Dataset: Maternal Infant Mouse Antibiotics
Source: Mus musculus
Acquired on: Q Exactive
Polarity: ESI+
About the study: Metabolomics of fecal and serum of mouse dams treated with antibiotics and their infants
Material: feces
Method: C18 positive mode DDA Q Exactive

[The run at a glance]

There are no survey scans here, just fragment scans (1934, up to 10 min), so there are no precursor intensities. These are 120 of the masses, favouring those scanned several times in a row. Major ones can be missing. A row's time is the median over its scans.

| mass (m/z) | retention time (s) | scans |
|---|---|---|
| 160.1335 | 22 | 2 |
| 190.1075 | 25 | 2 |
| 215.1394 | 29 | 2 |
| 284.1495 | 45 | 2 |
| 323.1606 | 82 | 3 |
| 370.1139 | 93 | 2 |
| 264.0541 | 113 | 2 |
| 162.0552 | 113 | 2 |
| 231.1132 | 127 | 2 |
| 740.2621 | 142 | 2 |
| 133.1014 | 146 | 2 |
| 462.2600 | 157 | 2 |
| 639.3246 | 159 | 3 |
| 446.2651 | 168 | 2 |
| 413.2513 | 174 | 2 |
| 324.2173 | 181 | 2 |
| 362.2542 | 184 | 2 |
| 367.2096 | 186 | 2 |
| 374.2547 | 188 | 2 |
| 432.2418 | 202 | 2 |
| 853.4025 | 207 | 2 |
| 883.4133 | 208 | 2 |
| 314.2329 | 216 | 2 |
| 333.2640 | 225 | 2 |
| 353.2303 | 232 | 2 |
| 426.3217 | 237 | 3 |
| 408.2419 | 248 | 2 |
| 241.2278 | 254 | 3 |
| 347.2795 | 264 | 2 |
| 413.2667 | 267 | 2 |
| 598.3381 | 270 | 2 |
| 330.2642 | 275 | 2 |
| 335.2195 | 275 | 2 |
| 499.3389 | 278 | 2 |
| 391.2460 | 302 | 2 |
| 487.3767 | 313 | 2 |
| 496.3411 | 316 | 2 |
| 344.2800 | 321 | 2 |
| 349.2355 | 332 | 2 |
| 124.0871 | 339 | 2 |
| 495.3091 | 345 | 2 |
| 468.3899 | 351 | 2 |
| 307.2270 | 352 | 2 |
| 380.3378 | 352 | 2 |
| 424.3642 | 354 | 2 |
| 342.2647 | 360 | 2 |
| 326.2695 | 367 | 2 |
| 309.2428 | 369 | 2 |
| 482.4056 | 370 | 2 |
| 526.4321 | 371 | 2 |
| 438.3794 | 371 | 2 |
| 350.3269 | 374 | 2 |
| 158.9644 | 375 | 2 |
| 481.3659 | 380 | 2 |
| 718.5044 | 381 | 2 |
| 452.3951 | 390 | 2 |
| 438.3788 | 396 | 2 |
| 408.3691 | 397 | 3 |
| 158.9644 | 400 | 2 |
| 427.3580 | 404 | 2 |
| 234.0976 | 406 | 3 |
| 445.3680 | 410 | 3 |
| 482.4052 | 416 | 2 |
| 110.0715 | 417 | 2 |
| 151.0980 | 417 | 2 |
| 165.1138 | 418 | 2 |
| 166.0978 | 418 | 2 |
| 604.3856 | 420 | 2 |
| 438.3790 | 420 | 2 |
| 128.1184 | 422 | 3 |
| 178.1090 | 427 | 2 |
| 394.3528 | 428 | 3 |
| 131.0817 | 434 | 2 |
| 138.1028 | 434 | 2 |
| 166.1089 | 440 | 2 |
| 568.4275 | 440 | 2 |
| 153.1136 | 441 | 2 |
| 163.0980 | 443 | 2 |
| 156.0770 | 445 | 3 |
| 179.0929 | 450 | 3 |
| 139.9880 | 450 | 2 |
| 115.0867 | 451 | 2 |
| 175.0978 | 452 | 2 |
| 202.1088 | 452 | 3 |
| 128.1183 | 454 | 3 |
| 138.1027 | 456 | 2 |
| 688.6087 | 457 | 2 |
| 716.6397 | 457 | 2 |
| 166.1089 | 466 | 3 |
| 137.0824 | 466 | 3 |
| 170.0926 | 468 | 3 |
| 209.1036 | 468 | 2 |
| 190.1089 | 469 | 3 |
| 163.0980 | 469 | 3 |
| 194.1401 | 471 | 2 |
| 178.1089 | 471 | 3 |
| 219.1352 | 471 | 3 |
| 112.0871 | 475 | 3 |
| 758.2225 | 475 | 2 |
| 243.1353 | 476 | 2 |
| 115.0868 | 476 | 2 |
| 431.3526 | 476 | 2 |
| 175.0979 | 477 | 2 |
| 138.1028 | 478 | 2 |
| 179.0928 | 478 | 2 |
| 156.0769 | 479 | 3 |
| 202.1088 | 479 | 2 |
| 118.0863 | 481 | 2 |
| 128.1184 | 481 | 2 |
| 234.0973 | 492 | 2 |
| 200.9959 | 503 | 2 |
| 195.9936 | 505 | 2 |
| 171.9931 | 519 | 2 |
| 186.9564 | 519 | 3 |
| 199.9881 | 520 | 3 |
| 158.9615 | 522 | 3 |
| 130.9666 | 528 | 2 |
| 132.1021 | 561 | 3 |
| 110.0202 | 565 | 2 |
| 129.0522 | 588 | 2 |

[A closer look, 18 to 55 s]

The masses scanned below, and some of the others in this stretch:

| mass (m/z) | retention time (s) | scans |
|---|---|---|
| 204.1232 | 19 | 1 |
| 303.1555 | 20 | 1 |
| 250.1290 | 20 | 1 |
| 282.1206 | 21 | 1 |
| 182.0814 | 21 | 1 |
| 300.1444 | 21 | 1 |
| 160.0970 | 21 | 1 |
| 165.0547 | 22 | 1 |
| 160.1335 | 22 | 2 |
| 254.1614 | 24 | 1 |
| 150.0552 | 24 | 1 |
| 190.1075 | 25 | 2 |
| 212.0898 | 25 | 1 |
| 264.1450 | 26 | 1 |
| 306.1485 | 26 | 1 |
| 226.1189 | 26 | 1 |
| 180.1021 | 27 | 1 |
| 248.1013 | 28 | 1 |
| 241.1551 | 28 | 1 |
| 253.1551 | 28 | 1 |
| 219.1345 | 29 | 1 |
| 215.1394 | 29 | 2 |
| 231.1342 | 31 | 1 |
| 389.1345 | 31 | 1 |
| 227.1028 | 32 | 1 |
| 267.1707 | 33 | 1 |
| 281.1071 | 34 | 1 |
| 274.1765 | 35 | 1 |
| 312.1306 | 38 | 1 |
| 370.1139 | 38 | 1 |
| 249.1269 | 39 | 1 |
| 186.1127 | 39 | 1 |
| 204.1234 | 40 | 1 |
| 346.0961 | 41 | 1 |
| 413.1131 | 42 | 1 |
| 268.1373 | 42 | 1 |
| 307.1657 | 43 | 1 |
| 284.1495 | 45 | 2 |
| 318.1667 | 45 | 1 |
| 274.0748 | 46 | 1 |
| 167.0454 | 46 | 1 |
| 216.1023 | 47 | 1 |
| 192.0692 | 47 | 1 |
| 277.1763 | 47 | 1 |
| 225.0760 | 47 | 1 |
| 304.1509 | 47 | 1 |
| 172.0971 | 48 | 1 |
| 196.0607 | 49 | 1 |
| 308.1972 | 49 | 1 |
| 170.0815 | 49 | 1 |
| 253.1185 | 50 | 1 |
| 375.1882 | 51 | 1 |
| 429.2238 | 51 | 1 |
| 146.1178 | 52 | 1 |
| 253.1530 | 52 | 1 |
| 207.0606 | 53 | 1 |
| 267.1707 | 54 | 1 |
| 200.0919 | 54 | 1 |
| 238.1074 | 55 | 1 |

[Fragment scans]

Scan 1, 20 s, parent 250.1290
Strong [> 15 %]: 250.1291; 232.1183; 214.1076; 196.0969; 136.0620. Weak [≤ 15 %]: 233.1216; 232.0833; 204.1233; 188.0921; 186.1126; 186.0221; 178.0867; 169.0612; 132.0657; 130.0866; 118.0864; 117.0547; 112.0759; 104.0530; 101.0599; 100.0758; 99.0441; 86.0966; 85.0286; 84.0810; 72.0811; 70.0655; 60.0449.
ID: Ion C10H20NO6+, likely [M+H]+ of C10H19NO6; structure open. Confidence 0.88. Likely class: Carboxylic acids and derivatives.
Structure candidates for C10H19NO6 [M+H]+, most likely first: CC(C)C(NCC(=O)C(O)C(O)CO)C(=O)O 0.20; CC(C)C(NCC1(O)OCC(O)C1O)C(=O)O (in silico) 0.06; other 0.74
Peak assignments: m/z 60.0449 C2H6NO+ loss of C8H14O5; m/z 70.0655 C4H8N+ loss of C6H12O6; m/z 72.0811 C4H10N+ loss of C6H10O6; m/z 84.0810 C5H10N+ loss of C5H10O6; m/z 85.0286 C4H5O2+ loss of C6H15NO4; m/z 86.0966 C5H12N+ loss of C5H8O6; m/z 99.0441 C5H7O2+ loss of C5H13NO4; m/z 100.0758 C5H10NO+ loss of C5H10O5; m/z 101.0599 C5H9O2+ loss of C5H11NO4; m/z 112.0759 C6H10NO+ loss of C4H10O5; m/z 117.0547 C5H9O3+ loss of C5H11NO3; m/z 118.0864 C5H12NO2+ loss of C5H8O4; m/z 130.0866 C6H12NO2+ loss of C4H8O4; m/z 132.0657 C5H10NO3+ loss of C5H10O3; m/z 178.0867 C10H12NO2+; m/z 186.1126 C9H16NO3+ loss of CH2O2 + H2O; m/z 188.0921 C8H14NO4+ loss of C2H6O2; m/z 196.0969 C10H14NO3+ loss of 3 H2O; m/z 204.1233 C9H18NO4+ loss of CH2O2; m/z 214.1076 C10H16NO4+ loss of 2 H2O; m/z 232.1183 C10H18NO5+ loss of H2O; m/z 250.1291 C10H20NO6+ (precursor)

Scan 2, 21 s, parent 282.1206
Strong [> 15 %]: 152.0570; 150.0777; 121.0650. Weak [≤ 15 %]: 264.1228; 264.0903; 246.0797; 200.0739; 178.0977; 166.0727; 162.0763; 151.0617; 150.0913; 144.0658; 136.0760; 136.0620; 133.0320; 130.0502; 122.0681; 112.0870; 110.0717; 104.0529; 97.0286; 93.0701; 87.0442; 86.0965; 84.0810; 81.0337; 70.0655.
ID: Candidate ion formulas, none certain: C11H16N5O4+ 0.27. Losses from the precursor: C5H8O4 to 150.0777. Low-mass fragments fit 151.0617 C6H7N4O+, 150.0777 C6H8N5+, 136.0760 C8H10NO+, 121.0650 C8H9O+.

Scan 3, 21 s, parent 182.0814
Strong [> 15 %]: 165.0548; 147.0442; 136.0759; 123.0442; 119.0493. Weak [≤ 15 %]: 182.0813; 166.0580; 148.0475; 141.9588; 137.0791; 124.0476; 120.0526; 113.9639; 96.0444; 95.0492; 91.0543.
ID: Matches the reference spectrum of Tyrosine. Formula C9H11NO3, ion [M+H]+, structure NC(Cc1ccc(O)cc1)C(=O)O. Compound class: Organic acids and derivatives / Carboxylic acids and derivatives.
Peak assignments: m/z 91.0543 C7H7+ loss of C2H5NO3; m/z 95.0492 C6H7O+ loss of C3H5NO2; m/z 119.0493 C8H7O+ loss of CH5NO2; m/z 123.0442 C7H7O2+ loss of C2H5NO; m/z 136.0759 C8H10NO+ loss of CH2O2; m/z 147.0442 C9H7O2+ loss of H2O + NH3; m/z 165.0548 C9H9O3+ loss of NH3; m/z 182.0813 C9H12NO3+ (precursor)

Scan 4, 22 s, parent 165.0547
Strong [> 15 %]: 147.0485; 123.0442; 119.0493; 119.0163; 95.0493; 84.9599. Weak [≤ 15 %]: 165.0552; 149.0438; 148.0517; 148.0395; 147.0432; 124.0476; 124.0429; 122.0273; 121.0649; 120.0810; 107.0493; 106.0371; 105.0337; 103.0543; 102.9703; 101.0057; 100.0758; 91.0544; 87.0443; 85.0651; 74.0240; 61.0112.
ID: Comes out with scan 3, and together they fit one molecule, C9H11NO3, as [M+H]+ there and [M+H-NH3]+ here. Going by this scan only: Losses from the precursor: C2H2O to 123.0442, CH2O2 to 119.0493. Low-mass fragments fit 123.0442 C7H7O2+, 121.0649 C8H9O+, 100.0758 C5H10NO+, 95.0493 C6H7O+, 91.0544 C7H7+, 87.0443 C4H7O2+.

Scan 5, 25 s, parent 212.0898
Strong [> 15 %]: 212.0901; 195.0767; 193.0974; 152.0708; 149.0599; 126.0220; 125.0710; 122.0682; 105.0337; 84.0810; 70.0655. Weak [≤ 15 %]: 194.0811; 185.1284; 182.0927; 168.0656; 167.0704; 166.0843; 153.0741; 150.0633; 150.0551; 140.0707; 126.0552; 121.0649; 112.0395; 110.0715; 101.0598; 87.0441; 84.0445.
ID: Composition C8H15NNaO4+; not identified further. This ion alone may not settle the call.

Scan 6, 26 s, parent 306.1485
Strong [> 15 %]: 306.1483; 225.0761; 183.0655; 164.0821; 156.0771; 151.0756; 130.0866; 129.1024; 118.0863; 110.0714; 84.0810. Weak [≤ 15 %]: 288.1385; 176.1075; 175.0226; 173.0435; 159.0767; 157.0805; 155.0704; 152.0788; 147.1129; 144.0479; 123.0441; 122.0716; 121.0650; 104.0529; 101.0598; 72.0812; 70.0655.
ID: Candidate ion formulas, none certain: C12H24N3O4S+ 0.69. If right, neutral C12H23N3O4S, [M+H]+. If C12H24N3O4S+: fragments: 288.1385 C12H22N3O3S+, 183.0655 C9H11O4+, 176.1075 C11H14NO+, 164.0821 C8H10N3O+, 159.0767 C6H11N2O3+, 156.0771 C6H10N3O2+, 155.0704 C8H11O3+, 151.0756 C9H11O2+, 147.1129 C6H15N2O2+, 144.0479 C6H10NOS+, 130.0866 C6H12NO2+, 129.1024 C6H13N2O+, 123.0441 C7H7O2+, 122.0716 C6H8N3+, 121.0650 C8H9O+, 118.0863 C5H12NO2+, 110.0714 C5H8N3+, 104.0529 C4H10NS+, 101.0598 C5H9O2+, 84.0810 C5H10N+, 72.0812 C4H10N+, 70.0655 C4H8N+.

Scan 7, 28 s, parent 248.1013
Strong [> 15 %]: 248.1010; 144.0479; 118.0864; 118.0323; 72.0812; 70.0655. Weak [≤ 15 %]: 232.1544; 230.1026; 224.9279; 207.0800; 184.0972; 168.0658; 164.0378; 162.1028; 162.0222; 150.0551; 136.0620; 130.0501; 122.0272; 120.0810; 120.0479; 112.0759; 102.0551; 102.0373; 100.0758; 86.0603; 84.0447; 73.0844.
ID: Ion C10H15N3NaO3+, likely [M+Na]+ of C10H15N3O3; structure open. Confidence 0.80. Likely class: Carboxylic acids and derivatives. This ion alone may not settle the call.
Peak assignments: m/z 70.0655 C4H8N+ loss of C6H7N2NaO3; m/z 72.0812 C4H10N+ loss of C6H5N2NaO3; m/z 84.0447 C4H6NO+ loss of C6H9N2NaO2; m/z 86.0603 C4H8NO+ loss of C6H7N2NaO2; m/z 100.0758 C5H10NO+ loss of C5H5N2NaO2; m/z 102.0551 C4H8NO2+ loss of C6H7N2NaO; m/z 112.0759 C6H10NO+ loss of C4H5N2NaO2; m/z 118.0864 C5H12NO2+ loss of C5H3N2NaO; m/z 120.0810 C8H10N+ loss of C2H5N2NaO3; m/z 130.0501 C5H8NO3+ loss of C5H7N2Na; m/z 150.0551 C8H8NO2+ loss of C2H7N2NaO; m/z 162.1028 C9H12N3+ loss of CH3NaO3; m/z 168.0658 C8H10NO3+ loss of C2H5N2Na; m/z 184.0972 C9H14NO3+ loss of CHN2Na; m/z 248.1010 C10H15N3NaO3+ (precursor)

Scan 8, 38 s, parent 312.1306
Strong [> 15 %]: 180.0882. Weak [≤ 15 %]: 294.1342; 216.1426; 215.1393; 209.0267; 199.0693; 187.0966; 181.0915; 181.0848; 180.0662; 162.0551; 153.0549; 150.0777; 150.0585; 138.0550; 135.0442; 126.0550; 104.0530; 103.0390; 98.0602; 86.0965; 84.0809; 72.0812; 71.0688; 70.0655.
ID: Likely N2,N2-Dimethylguanosine, CN(C)c1nc2c(ncn2C2OC(CO)C(O)C2O)c(=O)[nH]1 or a close isomer (C12H17N5O5, [M+H]+). Confidence 0.72. Likely class: Purine nucleosides.
Structure candidates for C12H17N5O5 [M+H]+, most likely first: N2,N2-Dimethylguanosine, CN(C)c1nc2c(ncn2C2OC(CO)C(O)C2O)c(=O)[nH]1 0.36; other 0.64
Peak assignments: m/z 70.0655 C4H8N+; m/z 150.0777 C6H8N5+ loss of C6H10O5; m/z 180.0882 C7H10N5O+ loss of C5H8O4

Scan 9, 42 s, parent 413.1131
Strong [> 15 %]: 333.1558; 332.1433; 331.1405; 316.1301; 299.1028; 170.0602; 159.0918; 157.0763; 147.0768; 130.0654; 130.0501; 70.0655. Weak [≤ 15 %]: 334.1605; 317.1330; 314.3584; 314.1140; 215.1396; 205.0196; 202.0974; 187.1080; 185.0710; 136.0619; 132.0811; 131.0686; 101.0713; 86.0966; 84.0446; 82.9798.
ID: Ion C16H21N4O7S+, likely [M+H]+ of C16H20N4O7S; structure open. Confidence 0.79. Likely class: Carboxylic acids and derivatives.
Structure candidates for C16H20N4O7S [M+H]+, most likely first: NC(=O)CCC(NC(=O)C(Cc1c[nH]c2ccccc12)NS(=O)(=O)O)C(=O)O (in silico) 0.15; NC(=O)CCC(NC(=O)C(N)Cc1cn(S(=O)(=O)O)c2ccccc12)C(=O)O (in silico) 0.03; other 0.82
Peak assignments: m/z 70.0655 C4H8N+; m/z 82.9798 H3O3S+; m/z 84.0446 C4H6NO+; m/z 86.0966 C5H12N+; m/z 101.0713 C4H9N2O+; m/z 130.0501 C5H8NO3+; m/z 130.0654 C9H8N+; m/z 132.0811 C9H10N+; m/z 147.0768 C5H11N2O3+; m/z 157.0763 C10H9N2+; m/z 159.0918 C10H11N2+; m/z 187.1080 C8H15N2O3+; m/z 202.0974 C11H12N3O+; m/z 314.1140 C16H16N3O4+; m/z 316.1301 C16H18N3O4+ loss of H3NO3S; m/z 331.1405 C16H19N4O4+ loss of H2O3S; m/z 333.1558 C16H21N4O4+ loss of SO3

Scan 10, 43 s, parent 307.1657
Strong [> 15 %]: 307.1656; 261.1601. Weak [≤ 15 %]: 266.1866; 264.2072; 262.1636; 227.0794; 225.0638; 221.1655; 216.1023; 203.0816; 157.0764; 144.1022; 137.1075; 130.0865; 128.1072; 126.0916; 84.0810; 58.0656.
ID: Composition C16H23N2O4+; not identified further. Confidence 0.98.
Peak assignments: m/z 58.0656 C3H8N+; m/z 84.0810 C5H10N+; m/z 128.1072 C7H14NO+ loss of C9H9NO3; m/z 137.1075 C8H13N2+ loss of C8H10O4; m/z 203.0816 C11H11N2O2+ loss of C5H12O2; m/z 216.1023 C13H14NO2+ loss of C3H9NO2; m/z 261.1601 C15H21N2O2+ loss of CH2O2; m/z 307.1656 C16H23N2O4+ (precursor)

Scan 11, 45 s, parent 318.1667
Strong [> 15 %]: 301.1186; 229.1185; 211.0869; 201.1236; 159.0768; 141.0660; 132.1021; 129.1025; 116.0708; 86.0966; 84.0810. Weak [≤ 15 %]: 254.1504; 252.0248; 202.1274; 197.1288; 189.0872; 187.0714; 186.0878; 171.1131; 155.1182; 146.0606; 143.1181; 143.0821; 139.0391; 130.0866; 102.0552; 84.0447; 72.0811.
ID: Ion C13H24N3O6+, likely [M+H]+ of C13H23N3O6; structure open. Confidence 0.96.
Peak assignments: m/z 72.0811 C4H10N+; m/z 84.0447 C4H6NO+; m/z 84.0810 C5H10N+; m/z 86.0966 C5H12N+; m/z 102.0552 C4H8NO2+; m/z 116.0708 C5H10NO2+; m/z 129.1025 C6H13N2O+ loss of C7H11NO5; m/z 130.0866 C6H12NO2+ loss of C7H12N2O4; m/z 132.1021 C6H14NO2+ loss of C7H10N2O4; m/z 139.0391 C7H7O3+ loss of C6H17N3O3; m/z 141.0660 C6H9N2O2+ loss of C7H15NO4; m/z 143.0821 C6H11N2O2+ loss of C7H13NO4; m/z 143.1181 C7H15N2O+ loss of C6H9NO5; m/z 146.0606 C9H8NO+; m/z 155.1182 C8H15N2O+ loss of C5H9NO5; m/z 159.0768 C6H11N2O3+ loss of C7H13NO3; m/z 171.1131 C8H15N2O2+ loss of C5H9NO4; m/z 186.0878 C7H12N3O3+ loss of C6H12O3; m/z 187.0714 C7H11N2O4+ loss of C6H13NO2; m/z 189.0872 C7H13N2O4+ loss of C6H11NO2; m/z 197.1288 C10H17N2O2+ loss of C3H7NO4; m/z 201.1236 C9H17N2O3+ loss of C4H7NO3; m/z 229.1185 C10H17N2O4+ loss of C3H7NO2; m/z 254.1504 C12H20N3O3+ loss of CH2O2 + H2O

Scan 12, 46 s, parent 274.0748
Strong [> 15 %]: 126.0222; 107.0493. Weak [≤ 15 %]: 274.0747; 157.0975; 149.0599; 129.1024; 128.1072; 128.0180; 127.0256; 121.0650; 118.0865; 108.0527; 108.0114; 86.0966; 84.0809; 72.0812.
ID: Ion C11H16NO5S+, likely [M+H]+ of C11H15NO5S; structure open. Confidence 0.99. Likely class: Phenols.
Structure candidates for C11H15NO5S [M+H]+, most likely first: 2-[3-(4-hydroxyphenyl)propanoylamino]ethanesulfonic acid, O=C(CCc1ccc(O)cc1)NCCS(=O)(=O)O (in silico) 0.22; other 0.78
Peak assignments: m/z 72.0812 C4H10N+; m/z 107.0493 C7H7O+ loss of C4H9NO4S; m/z 126.0222 C2H8NO3S+ loss of C9H8O2; m/z 274.0747 C11H16NO5S+ (precursor)

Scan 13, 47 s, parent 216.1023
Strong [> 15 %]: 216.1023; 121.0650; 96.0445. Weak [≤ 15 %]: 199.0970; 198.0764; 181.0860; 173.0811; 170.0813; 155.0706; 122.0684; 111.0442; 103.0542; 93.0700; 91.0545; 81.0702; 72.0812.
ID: Ion C13H14NO2+, likely [M+H]+ of C13H13NO2; structure open. Confidence 0.79.
Peak assignments: m/z 93.0700 C7H9+ loss of C6H5NO2; m/z 96.0445 C5H6NO+ loss of C8H8O; m/z 121.0650 C8H9O+ loss of C5H5NO; m/z 216.1023 C13H14NO2+ (precursor)

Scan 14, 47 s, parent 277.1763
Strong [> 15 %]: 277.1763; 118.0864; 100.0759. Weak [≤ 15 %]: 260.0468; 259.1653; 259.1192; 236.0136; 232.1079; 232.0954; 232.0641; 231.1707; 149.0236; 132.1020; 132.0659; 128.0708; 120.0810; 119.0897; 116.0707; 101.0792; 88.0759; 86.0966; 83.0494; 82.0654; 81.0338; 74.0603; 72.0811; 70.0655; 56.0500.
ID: Ion C12H25N2O5+, likely [M+H]+ of C12H24N2O5; structure open. Confidence 0.98. Likely class: Carboxylic acids and derivatives.
Peak assignments: m/z 82.0654 C5H8N+ loss of C7H17NO5; m/z 88.0759 C4H10NO+ loss of C8H15NO4; m/z 100.0759 C5H10NO+ loss of C7H15NO4; m/z 118.0864 C5H12NO2+ loss of C7H13NO3; m/z 120.0810 C8H10N+; m/z 132.0659 C5H10NO3+ loss of C7H15NO2; m/z 149.0236 C8H5O3+; m/z 259.1653 C12H23N2O4+ loss of H2O; m/z 277.1763 C12H25N2O5+ (precursor)

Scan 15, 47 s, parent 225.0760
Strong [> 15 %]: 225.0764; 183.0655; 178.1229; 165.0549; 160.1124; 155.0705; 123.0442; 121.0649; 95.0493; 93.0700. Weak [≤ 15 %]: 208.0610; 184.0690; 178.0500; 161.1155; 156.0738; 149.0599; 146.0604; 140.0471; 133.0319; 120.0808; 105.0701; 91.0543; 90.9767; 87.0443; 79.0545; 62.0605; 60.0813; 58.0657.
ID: Ion C11H13O5+, likely [M+H]+ of C11H12O5; structure open. Confidence 0.96.
Structure candidates for C11H12O5 [M+H]+, most likely first: COc1cc(C=O)cc(OC)c1OC(C)=O 0.24; other 0.76
Peak assignments: m/z 79.0545 C6H7+ loss of C5H6O5; m/z 87.0443 C4H7O2+ loss of C7H6O3; m/z 91.0543 C7H7+ loss of C4H6O5; m/z 93.0700 C7H9+ loss of C4H4O5; m/z 95.0493 C6H7O+ loss of C5H6O4; m/z 105.0701 C8H9+ loss of C3H4O5; m/z 121.0649 C8H9O+ loss of C3H4O4; m/z 123.0442 C7H7O2+ loss of C4H6O3; m/z 149.0599 C9H9O2+ loss of C2H4O3; m/z 155.0705 C8H11O3+ loss of C3H2O2; m/z 165.0549 C9H9O3+ loss of C2H4O2; m/z 183.0655 C9H11O4+ loss of C2H2O; m/z 225.0764 C11H13O5+ (precursor)

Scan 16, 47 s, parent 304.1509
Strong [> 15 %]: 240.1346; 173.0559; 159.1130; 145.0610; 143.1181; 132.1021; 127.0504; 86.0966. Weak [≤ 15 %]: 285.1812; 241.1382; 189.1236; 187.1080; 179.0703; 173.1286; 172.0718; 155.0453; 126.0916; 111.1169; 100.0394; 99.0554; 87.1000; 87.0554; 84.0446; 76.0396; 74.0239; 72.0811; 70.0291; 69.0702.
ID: Ion C12H22N3O6+, likely [M+H]+ of C12H21N3O6; structure open. Confidence 0.98.
Structure candidates for C12H21N3O6 [M+H]+, most likely first: Asp-Gly-Ile, CCC(C)C(NC(=O)CNC(=O)C(N)CC(=O)O)C(=O)O 0.12; Asp-Gly-Leu, CC(C)CC(NC(=O)CNC(=O)C(N)CC(=O)O)C(=O)O 0.05; Gly-Asp-Ile, CCC(C)C(NC(=O)C(CC(=O)O)NC(=O)CN)C(=O)O 0.03; other 0.80
Peak assignments: m/z 69.0702 C5H9+; m/z 70.0291 C3H4NO+; m/z 72.0811 C4H10N+; m/z 74.0239 C2H4NO2+; m/z 76.0396 C2H6NO2+; m/z 84.0446 C4H6NO+; m/z 86.0966 C5H12N+; m/z 87.0554 C3H7N2O+; m/z 99.0554 C4H7N2O+; m/z 111.1169 C8H15+ loss of C4H7N3O6; m/z 126.0916 C7H12NO+ loss of C5H10N2O5; m/z 127.0504 C5H7N2O2+ loss of C7H15NO4; m/z 132.1021 C6H14NO2+ loss of C6H8N2O4; m/z 143.1181 C7H15N2O+ loss of C5H7NO5; m/z 145.0610 C5H9N2O3+ loss of C7H13NO3; m/z 155.0453 C6H7N2O3+ loss of C6H15NO3; m/z 159.1130 C7H15N2O2+ loss of C5H7NO4; m/z 172.0718 C6H10N3O3+ loss of C6H12O3; m/z 173.0559 C6H9N2O4+ loss of C6H13NO2; m/z 173.1286 C8H17N2O2+ loss of C4H5NO4; m/z 179.0703 C10H11O3+; m/z 187.1080 C8H15N2O3+ loss of C4H7NO3; m/z 189.1236 C8H17N2O3+ loss of C4H5NO3; m/z 240.1346 C11H18N3O3+ loss of CH2O2 + H2O

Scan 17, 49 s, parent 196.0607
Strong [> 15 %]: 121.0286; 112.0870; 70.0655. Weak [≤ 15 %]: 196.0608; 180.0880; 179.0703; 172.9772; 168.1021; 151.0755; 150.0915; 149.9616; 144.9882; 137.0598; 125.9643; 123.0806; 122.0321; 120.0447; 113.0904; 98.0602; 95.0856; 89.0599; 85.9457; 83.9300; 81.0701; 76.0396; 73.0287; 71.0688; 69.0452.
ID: Ion C9H10NO4+, likely [M+H]+ of C9H9NO4; structure open. Confidence 0.96.
Peak assignments: m/z 98.0602 C5H8NO+ loss of C4H2O3; m/z 120.0447 C7H6NO+ loss of C2H4O3; m/z 121.0286 C7H5O2+ loss of C2H5NO2; m/z 137.0598 C8H9O2+ loss of CHNO2; m/z 196.0608 C9H10NO4+ (precursor)

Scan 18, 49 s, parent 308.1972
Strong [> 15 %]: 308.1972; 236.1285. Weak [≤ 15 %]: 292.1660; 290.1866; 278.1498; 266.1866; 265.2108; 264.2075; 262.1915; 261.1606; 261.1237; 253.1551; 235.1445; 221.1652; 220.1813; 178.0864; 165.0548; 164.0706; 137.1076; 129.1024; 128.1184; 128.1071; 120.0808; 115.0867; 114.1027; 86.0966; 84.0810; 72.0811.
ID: Ion C16H26N3O3+, likely [M+H]+ of C16H25N3O3; structure open. Confidence 0.71.
Peak assignments: m/z 72.0811 C4H10N+; m/z 84.0810 C5H10N+; m/z 86.0966 C5H12N+; m/z 114.1027 C5H12N3+ loss of C11H14O3; m/z 115.0867 C5H11N2O+ loss of C11H15NO2; m/z 120.0808 C8H10N+ loss of C8H16N2O3; m/z 128.1071 C7H14NO+ loss of C9H12N2O2; m/z 128.1184 C6H14N3+ loss of C10H12O3; m/z 129.1024 C6H13N2O+ loss of C10H13NO2; m/z 137.1076 C8H13N2+ loss of C8H13NO3; m/z 164.0706 C9H10NO2+ loss of C7H16N2O; m/z 165.0548 C9H9O3+ loss of C7H17N3; m/z 178.0864 C10H12NO2+ loss of C6H14N2O; m/z 220.1813 C13H22N3+ loss of C3H4O3; m/z 221.1652 C13H21N2O+ loss of C3H5NO2; m/z 235.1445 C13H19N2O2+ loss of C3H7NO; m/z 236.1285 C13H18NO3+ loss of C3H8N2; m/z 253.1551 C13H21N2O3+ loss of C3H5N; m/z 261.1606 C15H21N2O2+ loss of CH5NO; m/z 262.1915 C15H24N3O+ loss of CH2O2; m/z 264.2075 C15H26N3O+ loss of CO2; m/z 266.1866 C14H24N3O2+ loss of C2H2O; m/z 278.1498 C14H20N3O3+ loss of C2H6; m/z 290.1866 C16H24N3O2+ loss of H2O; m/z 292.1660 C15H22N3O3+ loss of CH4; m/z 308.1972 C16H26N3O3+ (precursor)

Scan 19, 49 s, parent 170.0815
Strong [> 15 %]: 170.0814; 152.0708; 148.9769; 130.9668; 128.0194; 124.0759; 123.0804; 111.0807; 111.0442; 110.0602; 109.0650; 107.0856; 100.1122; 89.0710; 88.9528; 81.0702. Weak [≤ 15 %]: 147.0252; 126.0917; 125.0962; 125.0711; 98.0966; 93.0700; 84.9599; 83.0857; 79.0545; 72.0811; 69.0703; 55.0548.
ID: Ion C8H12NO3+, likely [M+H]+ of C8H11NO3; structure open. Confidence 0.81.
Peak assignments: m/z 55.0548 C4H7+ loss of C4H5NO3; m/z 69.0703 C5H9+ loss of C3H3NO3; m/z 72.0811 C4H10N+ loss of C4H2O3; m/z 79.0545 C6H7+ loss of C2H5NO3; m/z 81.0702 C6H9+ loss of C2H3NO3; m/z 83.0857 C6H11+ loss of C2HNO3; m/z 93.0700 C7H9+ loss of CH3NO3; m/z 98.0966 C6H12N+ loss of C2O3; m/z 109.0650 C7H9O+ loss of CH3NO2; m/z 110.0602 C6H8NO+ loss of C2H4O2; m/z 111.0442 C6H7O2+ loss of C2H5NO; m/z 111.0807 C7H11O+ loss of CHNO2; m/z 124.0759 C7H10NO+ loss of CH2O2; m/z 126.0917 C7H12NO+ loss of CO2; m/z 152.0708 C8H10NO2+ loss of H2O; m/z 170.0814 C8H12NO3+ (precursor)

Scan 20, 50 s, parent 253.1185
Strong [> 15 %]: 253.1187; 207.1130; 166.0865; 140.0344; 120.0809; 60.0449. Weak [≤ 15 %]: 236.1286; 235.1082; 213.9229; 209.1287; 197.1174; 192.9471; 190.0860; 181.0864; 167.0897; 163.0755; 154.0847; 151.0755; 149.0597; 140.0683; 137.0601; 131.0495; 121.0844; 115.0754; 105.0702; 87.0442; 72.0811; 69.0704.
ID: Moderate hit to Ser-phe, NC(CO)C(=O)NC(Cc1ccccc1)C(=O)O; C12H16N2O4 as [M+H]+. The formula is firmer than the structure. Compound class: Carboxylic acids and derivatives.
Peak assignments: m/z 60.0449 C2H6NO+ loss of C10H11NO3; m/z 69.0704 C5H9+ loss of C7H8N2O4; m/z 72.0811 C4H10N+ loss of C8H7NO4; m/z 105.0702 C8H9+ loss of C4H8N2O4; m/z 120.0809 C8H10N+ loss of C4H7NO4; m/z 131.0495 C9H7O+ loss of C3H10N2O3; m/z 149.0597 C9H9O2+ loss of C3H8N2O2; m/z 166.0865 C9H12NO2+ loss of C3H5NO2; m/z 207.1130 C11H15N2O2+ loss of CH2O2; m/z 235.1082 C12H15N2O3+ loss of H2O; m/z 253.1187 C12H17N2O4+ (precursor)

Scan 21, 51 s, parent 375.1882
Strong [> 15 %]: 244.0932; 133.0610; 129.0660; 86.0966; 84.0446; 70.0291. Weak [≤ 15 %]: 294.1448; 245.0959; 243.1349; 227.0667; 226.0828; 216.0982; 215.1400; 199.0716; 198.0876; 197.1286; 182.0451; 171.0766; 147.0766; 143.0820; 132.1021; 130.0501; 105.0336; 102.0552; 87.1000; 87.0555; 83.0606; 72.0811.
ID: Ion C15H27N4O7+, likely [M+H]+ of C15H26N4O7; structure open. Confidence 0.97.
Peak assignments: m/z 70.0291 C3H4NO+; m/z 84.0446 C4H6NO+; m/z 86.0966 C5H12N+; m/z 87.0555 C3H7N2O+; m/z 102.0552 C4H8NO2+; m/z 129.0660 C5H9N2O2+; m/z 132.1021 C6H14NO2+; m/z 133.0610 C4H9N2O3+; m/z 147.0766 C5H11N2O3+; m/z 171.0766 C7H11N2O3+; m/z 182.0451 C8H8NO4+ loss of C7H19N3O3; m/z 197.1286 C10H17N2O2+ loss of C5H10N2O5; m/z 198.0876 C8H12N3O3+ loss of C7H15NO4; m/z 215.1400 C10H19N2O3+ loss of C5H8N2O4; m/z 216.0982 C8H14N3O4+ loss of C7H13NO3; m/z 226.0828 C9H12N3O4+ loss of C6H15NO3; m/z 244.0932 C9H14N3O5+ loss of C6H13NO2; m/z 294.1448 C14H20N3O4+

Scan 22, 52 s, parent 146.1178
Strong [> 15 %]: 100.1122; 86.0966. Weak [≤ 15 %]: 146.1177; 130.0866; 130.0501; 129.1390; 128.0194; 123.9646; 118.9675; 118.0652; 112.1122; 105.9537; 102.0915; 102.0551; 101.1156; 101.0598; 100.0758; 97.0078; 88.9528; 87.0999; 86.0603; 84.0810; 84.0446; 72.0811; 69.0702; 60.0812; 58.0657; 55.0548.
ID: Composition C7H16NO2+; not identified further. Confidence 1.00. Likely class: Carboxylic acids and derivatives.
Peak assignments: m/z 72.0811 C4H10N+ loss of C3H6O2; m/z 84.0446 C4H6NO+; m/z 84.0810 C5H10N+ loss of C2H6O2; m/z 86.0966 C5H12N+ loss of C2H4O2; m/z 100.0758 C5H10NO+ loss of C2H6O; m/z 100.1122 C6H14N+ loss of CH2O2; m/z 130.0866 C6H12NO2+ loss of CH4; m/z 146.1177 C7H16NO2+ (precursor)

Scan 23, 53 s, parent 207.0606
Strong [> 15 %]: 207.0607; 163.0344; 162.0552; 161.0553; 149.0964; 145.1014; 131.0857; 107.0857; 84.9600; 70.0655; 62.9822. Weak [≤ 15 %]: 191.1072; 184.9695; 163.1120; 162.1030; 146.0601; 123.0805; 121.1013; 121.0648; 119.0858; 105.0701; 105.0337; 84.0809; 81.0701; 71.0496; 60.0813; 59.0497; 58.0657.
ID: Losses from the precursor: CH2O2 to 161.0553. Low-mass fragments fit 131.0857 C10H11+, 121.0648 C8H9O+, 119.0858 C9H11+, 107.0857 C8H11+, 105.0701 C8H9+, 81.0701 C6H9+.

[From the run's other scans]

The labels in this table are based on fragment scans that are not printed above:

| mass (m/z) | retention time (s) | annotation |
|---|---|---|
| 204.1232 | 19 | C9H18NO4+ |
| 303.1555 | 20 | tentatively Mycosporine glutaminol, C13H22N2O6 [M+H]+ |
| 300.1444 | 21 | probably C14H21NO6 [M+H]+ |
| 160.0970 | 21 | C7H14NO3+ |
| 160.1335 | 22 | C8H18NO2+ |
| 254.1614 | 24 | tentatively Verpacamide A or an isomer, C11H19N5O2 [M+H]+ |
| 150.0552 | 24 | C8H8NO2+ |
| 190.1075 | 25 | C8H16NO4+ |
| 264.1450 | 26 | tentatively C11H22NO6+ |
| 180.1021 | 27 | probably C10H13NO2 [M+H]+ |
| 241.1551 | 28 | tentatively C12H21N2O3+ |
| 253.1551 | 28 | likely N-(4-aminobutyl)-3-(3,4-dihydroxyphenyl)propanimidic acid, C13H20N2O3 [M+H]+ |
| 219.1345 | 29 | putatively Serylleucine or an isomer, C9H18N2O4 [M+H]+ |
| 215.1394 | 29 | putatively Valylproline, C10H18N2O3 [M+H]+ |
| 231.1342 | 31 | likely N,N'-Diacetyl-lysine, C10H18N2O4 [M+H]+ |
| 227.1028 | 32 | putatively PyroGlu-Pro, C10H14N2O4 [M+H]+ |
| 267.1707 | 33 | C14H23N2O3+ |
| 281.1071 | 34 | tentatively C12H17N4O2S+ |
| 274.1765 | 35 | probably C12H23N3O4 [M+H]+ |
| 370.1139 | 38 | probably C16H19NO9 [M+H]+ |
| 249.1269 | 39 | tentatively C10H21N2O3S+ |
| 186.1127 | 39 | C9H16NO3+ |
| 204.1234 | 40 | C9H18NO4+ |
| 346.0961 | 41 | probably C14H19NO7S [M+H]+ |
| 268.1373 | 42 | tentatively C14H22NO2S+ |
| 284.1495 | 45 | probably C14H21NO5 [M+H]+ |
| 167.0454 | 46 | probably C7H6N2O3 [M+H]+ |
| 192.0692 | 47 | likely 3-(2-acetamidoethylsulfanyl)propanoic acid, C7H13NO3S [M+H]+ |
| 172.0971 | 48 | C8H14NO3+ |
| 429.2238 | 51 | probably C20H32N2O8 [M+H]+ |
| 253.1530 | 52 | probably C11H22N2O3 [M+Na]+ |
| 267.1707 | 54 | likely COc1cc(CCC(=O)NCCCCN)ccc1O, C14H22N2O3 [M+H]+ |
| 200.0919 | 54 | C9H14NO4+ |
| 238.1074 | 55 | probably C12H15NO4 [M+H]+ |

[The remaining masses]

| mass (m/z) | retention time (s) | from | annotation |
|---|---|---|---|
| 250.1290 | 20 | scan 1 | probably C10H19NO6 [M+H]+ |
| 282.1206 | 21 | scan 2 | unknown |
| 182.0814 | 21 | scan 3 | putatively Tyrosine, C9H11NO3 [M+H]+ |
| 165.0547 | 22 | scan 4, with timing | probably [M+H-NH3]+ of the molecule that gives 182.0814 (putatively Tyrosine) |
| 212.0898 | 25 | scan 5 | probably C8H15NNaO4+ |
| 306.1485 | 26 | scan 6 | unknown |
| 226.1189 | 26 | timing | probably [M+H]+ of the molecule that gives 248.1013 (C10H15N3O3) |
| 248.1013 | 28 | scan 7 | probably C10H15N3O3 [M+Na]+ |
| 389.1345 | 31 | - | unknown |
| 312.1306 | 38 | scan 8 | likely N2,N2-Dimethylguanosine or an isomer, C12H17N5O5 [M+H]+ |
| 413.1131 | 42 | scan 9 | probably C16H20N4O7S [M+H]+ |
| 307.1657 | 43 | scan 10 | C16H23N2O4+ |
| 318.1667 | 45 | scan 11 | probably C13H23N3O6 [M+H]+ |
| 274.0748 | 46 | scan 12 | probably C11H15NO5S [M+H]+ |
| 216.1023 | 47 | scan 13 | probably C13H13NO2 [M+H]+ |
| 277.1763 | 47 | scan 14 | probably C12H24N2O5 [M+H]+ |
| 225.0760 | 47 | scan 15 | probably C11H12O5 [M+H]+ |
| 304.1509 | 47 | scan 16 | probably C12H21N3O6 [M+H]+ |
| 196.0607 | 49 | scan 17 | probably C9H9NO4 [M+H]+ |
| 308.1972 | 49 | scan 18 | probably C16H25N3O3 [M+H]+ |
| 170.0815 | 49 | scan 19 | probably C8H11NO3 [M+H]+ |
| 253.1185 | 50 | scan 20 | tentatively Ser-phe or an isomer, C12H16N2O4 [M+H]+ |
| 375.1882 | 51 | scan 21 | probably C15H26N4O7 [M+H]+ |
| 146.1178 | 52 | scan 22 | C7H16NO2+ |
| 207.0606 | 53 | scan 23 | unknown |

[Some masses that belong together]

- At 21 s, 2 masses probably come from one molecule, putatively Tyrosine (C9H11NO3): 182.0814 [M+H]+ and 165.0547 [M+H-NH3]+.
- At 28 s, 2 masses probably come from one molecule, C10H15N3O3: 248.1013 [M+Na]+ and 226.1189 [M+H]+.